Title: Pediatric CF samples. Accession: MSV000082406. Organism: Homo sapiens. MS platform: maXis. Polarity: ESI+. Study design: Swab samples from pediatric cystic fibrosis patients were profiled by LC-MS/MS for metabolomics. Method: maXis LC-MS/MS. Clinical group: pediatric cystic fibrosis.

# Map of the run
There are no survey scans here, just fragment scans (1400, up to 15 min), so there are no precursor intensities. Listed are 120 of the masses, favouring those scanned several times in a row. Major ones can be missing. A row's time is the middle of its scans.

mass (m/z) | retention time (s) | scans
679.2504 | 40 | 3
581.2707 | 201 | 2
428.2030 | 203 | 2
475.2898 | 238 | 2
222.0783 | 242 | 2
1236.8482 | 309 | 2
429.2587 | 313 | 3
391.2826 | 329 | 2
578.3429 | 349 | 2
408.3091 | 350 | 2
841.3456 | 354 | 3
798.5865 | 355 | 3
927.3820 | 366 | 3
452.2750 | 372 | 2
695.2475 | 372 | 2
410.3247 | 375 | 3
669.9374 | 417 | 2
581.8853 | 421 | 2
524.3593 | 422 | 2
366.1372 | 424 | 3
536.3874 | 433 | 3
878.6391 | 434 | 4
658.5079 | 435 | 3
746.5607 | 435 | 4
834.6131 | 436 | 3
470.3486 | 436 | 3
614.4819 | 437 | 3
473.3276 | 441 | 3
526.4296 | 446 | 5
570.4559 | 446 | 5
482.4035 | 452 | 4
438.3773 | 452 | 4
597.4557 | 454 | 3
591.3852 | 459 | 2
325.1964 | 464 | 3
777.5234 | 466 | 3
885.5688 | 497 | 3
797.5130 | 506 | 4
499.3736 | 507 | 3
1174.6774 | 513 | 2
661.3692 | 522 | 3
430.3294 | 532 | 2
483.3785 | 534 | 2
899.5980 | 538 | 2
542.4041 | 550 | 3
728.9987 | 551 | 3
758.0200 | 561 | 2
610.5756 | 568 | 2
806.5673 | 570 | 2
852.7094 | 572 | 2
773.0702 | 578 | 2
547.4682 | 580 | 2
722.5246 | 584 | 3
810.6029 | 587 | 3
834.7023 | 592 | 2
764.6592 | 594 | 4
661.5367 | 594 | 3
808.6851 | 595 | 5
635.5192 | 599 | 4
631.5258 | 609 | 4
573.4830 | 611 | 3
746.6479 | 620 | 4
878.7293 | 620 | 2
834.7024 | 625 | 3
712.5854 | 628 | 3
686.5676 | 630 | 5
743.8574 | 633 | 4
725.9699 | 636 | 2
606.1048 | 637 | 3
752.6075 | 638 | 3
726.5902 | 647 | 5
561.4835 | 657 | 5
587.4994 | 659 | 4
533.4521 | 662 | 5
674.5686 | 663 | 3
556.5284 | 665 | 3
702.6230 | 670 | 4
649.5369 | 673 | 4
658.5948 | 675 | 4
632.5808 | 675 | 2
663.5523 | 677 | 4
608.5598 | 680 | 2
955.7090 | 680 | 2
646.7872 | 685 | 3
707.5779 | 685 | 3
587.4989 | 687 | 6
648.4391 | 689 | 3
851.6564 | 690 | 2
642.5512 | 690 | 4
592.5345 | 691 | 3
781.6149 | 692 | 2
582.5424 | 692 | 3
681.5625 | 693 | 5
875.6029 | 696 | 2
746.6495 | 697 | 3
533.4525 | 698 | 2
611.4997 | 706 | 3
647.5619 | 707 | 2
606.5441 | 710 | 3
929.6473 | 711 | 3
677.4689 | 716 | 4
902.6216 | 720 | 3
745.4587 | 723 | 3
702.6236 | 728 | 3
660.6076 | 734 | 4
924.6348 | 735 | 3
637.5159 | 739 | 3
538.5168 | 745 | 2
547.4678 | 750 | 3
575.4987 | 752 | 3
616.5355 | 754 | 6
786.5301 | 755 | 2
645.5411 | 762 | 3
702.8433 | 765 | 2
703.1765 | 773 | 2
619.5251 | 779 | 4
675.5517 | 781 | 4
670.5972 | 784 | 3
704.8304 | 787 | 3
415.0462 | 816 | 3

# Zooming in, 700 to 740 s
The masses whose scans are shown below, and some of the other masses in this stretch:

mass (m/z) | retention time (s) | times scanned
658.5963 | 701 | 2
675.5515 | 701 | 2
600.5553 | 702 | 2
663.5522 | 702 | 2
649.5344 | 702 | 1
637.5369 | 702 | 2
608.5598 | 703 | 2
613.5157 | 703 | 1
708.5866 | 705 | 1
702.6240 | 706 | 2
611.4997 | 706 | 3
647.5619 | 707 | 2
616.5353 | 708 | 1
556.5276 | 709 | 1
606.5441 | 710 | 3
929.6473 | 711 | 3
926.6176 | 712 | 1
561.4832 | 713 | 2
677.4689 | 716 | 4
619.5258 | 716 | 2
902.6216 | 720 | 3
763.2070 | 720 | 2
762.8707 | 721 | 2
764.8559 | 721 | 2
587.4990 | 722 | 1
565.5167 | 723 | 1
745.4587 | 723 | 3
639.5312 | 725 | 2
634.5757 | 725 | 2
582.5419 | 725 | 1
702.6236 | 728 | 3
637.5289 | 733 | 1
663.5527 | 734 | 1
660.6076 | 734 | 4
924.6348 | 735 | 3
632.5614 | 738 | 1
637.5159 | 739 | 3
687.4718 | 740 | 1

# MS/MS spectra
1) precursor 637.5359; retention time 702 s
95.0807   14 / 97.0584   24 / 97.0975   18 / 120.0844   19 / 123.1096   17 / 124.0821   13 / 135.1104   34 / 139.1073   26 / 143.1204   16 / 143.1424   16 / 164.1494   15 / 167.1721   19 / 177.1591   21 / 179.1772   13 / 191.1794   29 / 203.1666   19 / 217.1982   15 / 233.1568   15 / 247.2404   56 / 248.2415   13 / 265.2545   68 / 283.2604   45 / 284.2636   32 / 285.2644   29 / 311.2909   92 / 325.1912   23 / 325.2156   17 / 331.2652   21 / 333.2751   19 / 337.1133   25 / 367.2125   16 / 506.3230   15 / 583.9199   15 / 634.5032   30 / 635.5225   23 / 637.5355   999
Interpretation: The ion is C37H74NaO6+. Another ion of the same compound would help confirm this.

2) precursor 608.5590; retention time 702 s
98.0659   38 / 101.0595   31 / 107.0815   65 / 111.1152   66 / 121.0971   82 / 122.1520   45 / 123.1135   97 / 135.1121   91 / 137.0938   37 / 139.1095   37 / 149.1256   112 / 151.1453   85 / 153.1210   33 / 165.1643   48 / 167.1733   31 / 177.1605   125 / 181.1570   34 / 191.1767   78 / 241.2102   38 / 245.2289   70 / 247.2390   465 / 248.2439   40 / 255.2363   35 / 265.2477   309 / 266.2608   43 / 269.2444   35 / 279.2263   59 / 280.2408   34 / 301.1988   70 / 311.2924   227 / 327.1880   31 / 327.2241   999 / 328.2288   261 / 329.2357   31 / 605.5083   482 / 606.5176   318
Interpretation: Ion formula probably C38H74NO4+. A better scan would help confirm this. Some main peaks are unassigned, so the spectrum may be mixed.

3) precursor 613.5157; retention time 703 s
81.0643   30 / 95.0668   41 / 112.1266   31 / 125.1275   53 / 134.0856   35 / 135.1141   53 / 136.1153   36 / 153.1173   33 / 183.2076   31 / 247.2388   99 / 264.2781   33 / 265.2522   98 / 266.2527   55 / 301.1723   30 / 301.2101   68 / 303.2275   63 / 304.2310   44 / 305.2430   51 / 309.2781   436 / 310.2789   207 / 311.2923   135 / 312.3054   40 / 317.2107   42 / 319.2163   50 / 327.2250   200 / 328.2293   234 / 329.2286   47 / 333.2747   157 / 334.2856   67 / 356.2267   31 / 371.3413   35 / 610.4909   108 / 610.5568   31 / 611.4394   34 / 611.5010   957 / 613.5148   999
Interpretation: Ion formula probably C40H69O4+.

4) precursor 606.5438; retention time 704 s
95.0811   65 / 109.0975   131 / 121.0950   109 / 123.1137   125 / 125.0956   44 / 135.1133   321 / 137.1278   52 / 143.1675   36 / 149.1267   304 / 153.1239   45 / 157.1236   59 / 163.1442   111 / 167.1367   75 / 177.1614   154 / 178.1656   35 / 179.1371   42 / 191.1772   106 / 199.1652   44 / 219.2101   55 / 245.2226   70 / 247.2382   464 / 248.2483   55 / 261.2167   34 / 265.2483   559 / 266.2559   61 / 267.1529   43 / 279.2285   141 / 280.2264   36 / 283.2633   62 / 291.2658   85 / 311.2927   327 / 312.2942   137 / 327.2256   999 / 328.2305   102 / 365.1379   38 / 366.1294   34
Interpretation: C38H72NO4+; most likely C38H68O4 as [M+NH4]+. No structure assigned. Some main peaks are unassigned, so the spectrum may be mixed.

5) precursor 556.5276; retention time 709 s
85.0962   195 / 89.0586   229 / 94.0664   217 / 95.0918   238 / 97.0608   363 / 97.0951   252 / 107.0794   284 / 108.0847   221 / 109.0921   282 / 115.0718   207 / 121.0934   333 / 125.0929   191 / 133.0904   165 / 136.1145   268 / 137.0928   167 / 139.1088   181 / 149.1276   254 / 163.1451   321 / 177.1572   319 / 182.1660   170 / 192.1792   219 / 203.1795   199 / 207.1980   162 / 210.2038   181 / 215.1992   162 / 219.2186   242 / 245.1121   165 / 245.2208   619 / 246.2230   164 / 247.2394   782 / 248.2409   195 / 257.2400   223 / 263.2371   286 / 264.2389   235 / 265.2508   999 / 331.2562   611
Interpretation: C34H70NO4+; most likely C34H66O4 as [M+NH4]+. No structure assigned. Some main peaks are unassigned, so the spectrum may be mixed.

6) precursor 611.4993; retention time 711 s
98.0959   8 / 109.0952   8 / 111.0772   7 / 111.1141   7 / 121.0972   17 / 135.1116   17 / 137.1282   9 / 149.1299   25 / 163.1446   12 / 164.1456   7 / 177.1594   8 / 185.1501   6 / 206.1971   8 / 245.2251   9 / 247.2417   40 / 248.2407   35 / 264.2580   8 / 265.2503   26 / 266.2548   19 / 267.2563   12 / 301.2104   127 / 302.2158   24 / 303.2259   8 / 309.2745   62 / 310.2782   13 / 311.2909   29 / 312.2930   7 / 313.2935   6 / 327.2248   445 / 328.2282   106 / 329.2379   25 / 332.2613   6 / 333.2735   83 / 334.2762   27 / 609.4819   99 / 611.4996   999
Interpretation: Comes out with scan 4, and the two masses fit one molecule, C38H68O4, as [M+NH4]+ there and [M+Na]+ here. That would make the ion C38H68NaO4+.

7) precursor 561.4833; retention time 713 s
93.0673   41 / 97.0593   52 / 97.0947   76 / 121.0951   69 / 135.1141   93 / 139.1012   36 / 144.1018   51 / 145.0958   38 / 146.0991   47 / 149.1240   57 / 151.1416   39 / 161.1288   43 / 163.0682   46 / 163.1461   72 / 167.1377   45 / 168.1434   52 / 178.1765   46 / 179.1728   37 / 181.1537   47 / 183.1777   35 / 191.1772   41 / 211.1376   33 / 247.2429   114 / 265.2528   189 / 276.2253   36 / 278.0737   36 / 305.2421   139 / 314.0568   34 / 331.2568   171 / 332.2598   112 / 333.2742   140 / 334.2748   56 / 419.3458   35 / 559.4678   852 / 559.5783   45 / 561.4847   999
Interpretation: Comes out with scan 5, and the two masses fit one molecule, C34H66O4, as [M+NH4]+ there and [M+Na]+ here. The ion is then C34H66NaO4+.

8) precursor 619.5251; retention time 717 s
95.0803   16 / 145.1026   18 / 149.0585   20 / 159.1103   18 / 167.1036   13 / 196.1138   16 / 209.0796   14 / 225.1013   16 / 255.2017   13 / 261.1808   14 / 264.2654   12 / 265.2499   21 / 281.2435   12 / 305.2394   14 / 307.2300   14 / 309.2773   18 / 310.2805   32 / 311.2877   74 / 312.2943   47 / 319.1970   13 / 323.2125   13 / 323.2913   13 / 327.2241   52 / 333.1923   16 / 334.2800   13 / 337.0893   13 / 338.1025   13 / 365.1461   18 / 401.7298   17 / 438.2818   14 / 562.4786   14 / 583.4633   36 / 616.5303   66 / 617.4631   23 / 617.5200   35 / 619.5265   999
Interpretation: Ion formula probably C39H71O5+. A better scan would help confirm this.

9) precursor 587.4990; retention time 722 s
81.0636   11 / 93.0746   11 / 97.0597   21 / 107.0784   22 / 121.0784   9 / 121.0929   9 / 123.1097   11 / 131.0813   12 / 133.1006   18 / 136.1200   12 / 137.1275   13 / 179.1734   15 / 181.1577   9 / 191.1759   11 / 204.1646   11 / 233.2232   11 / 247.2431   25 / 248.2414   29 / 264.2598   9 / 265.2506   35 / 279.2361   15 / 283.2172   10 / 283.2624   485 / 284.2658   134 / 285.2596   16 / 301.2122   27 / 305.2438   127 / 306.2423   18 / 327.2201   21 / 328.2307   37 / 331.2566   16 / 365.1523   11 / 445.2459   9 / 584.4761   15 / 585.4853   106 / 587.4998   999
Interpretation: The ion is C36H68NaO4+. Estimated probability 0.92.
Peaks:
587.4998 C36H68NaO4+ (precursor)
305.2438 C18H34NaO2+
301.2122 C18H30NaO2+
283.2624 C18H35O2+

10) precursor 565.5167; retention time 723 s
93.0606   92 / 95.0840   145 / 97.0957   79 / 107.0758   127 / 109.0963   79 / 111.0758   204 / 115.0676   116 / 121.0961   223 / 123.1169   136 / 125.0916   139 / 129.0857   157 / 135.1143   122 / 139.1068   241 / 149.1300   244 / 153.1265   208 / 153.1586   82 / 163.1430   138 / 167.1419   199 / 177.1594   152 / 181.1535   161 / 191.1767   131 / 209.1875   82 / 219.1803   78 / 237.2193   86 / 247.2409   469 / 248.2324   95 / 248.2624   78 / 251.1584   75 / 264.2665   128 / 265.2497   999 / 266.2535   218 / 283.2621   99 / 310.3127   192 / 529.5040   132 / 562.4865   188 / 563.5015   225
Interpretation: The ion is C36H69O4+. Some main peaks are unassigned, so the spectrum may be mixed.

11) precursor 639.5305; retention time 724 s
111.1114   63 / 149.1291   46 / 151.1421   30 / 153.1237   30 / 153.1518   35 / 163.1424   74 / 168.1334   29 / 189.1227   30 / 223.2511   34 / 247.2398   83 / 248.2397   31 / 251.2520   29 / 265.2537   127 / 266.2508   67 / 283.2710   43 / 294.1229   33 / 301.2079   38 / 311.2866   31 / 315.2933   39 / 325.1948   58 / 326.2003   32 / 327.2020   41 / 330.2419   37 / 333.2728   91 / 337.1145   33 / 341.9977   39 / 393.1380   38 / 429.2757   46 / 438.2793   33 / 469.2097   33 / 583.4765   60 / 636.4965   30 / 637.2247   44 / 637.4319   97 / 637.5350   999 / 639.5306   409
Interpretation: Ion formula probably C40H72NaO4+. A better scan would help confirm this.

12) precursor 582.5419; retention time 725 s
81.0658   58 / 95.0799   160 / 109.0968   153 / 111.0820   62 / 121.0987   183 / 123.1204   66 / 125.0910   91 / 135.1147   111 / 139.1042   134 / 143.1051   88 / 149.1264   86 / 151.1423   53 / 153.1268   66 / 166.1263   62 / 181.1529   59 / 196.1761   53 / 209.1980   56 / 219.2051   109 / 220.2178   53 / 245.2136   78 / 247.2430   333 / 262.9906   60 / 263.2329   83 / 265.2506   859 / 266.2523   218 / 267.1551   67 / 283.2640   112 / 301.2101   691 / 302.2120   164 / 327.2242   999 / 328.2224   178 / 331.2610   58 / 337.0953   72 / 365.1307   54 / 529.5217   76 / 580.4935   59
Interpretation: Ion formula probably C36H72NO4+. Some main peaks are unassigned, so the spectrum may be mixed.

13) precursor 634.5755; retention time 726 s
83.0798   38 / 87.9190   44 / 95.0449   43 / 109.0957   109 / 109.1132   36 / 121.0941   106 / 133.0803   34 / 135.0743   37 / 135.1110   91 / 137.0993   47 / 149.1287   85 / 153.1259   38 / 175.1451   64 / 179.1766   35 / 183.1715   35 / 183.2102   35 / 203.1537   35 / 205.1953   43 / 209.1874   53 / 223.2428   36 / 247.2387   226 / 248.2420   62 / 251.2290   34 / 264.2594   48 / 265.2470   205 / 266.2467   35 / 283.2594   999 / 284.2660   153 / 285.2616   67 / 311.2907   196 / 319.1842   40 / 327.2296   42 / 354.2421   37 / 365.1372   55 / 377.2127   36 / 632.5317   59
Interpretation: Ion formula probably C40H76NO4+. Some main peaks are unassigned, so the spectrum may be mixed.

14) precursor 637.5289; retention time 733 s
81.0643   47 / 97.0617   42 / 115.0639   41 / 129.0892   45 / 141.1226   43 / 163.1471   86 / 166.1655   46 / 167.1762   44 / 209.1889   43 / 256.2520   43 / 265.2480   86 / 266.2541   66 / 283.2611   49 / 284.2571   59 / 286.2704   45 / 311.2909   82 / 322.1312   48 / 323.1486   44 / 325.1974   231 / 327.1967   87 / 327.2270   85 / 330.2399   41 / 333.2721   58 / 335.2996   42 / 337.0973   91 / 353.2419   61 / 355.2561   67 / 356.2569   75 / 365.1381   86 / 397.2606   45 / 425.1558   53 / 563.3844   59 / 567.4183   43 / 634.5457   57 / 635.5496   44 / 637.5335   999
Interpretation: Fragments with one fitting formula: 163.1471 C12H19+. No formula scored well. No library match.

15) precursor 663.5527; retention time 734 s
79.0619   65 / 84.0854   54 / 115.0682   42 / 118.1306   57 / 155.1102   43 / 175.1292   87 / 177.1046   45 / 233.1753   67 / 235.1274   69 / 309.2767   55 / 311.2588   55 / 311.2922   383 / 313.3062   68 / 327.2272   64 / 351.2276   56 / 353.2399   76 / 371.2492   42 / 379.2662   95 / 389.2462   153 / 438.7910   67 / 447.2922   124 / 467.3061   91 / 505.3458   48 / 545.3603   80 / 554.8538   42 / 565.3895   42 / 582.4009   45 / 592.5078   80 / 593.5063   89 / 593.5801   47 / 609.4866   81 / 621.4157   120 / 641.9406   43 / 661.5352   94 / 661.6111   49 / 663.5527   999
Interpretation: Ion formula probably C41H75O6+.

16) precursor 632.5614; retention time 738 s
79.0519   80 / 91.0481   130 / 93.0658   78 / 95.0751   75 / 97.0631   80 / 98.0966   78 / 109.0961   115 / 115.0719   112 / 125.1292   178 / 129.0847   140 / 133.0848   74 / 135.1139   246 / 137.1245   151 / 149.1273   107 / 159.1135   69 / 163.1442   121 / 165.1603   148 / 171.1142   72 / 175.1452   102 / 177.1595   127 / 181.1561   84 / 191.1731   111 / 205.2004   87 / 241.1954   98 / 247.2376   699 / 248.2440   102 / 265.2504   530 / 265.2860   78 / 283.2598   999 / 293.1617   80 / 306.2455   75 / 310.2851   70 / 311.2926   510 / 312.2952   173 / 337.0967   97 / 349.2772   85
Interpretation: Fragments with one fitting formula: 149.1273 C6H17N2O2+, 98.0966 C6H12N+. No formula scored well. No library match.

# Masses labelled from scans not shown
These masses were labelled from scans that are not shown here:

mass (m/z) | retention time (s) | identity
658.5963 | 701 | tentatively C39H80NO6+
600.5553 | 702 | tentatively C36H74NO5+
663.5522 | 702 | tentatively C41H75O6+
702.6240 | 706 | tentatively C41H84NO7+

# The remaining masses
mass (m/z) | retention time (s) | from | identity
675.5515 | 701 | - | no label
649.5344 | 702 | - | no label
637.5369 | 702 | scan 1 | probably C37H74NaO6+
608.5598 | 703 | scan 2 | tentatively C38H74NO4+ (the spectrum may be mixed)
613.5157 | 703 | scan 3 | tentatively C40H69O4+
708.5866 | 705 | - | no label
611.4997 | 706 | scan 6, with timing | probably [M+Na]+ of the molecule that gives 606.5441 (C38H68O4)
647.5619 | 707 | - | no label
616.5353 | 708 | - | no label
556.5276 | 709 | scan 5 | probably C34H66O4 [M+NH4]+ (the spectrum may be mixed)
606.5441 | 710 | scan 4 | probably C38H68O4 [M+NH4]+ (the spectrum may be mixed)
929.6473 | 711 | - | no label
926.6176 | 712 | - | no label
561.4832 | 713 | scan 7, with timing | probably [M+Na]+ of the molecule that gives 556.5276 (C34H66O4)
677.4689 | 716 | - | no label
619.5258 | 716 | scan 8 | tentatively C39H71O5+
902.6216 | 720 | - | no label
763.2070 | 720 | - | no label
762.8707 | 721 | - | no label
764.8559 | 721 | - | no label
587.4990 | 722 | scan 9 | C36H68NaO4+
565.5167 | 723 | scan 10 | probably C36H69O4+ (the spectrum may be mixed)
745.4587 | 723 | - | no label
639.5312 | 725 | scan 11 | tentatively C40H72NaO4+
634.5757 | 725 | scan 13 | tentatively C40H76NO4+ (the spectrum may be mixed)
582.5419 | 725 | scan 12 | tentatively C36H72NO4+ (the spectrum may be mixed)
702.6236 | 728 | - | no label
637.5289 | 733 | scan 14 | no label
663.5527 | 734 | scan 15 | tentatively C41H75O6+
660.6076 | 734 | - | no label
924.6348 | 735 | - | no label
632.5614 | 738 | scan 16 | no label
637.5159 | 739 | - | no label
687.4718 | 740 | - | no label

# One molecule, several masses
- At 709 s, 2 masses probably come from one molecule, C34H66O4: 556.5276 [M+NH4]+ and 561.4832 [M+Na]+.
- At 710 s, 2 masses probably come from one molecule, C38H68O4: 606.5441 [M+NH4]+ and 611.4997 [M+Na]+.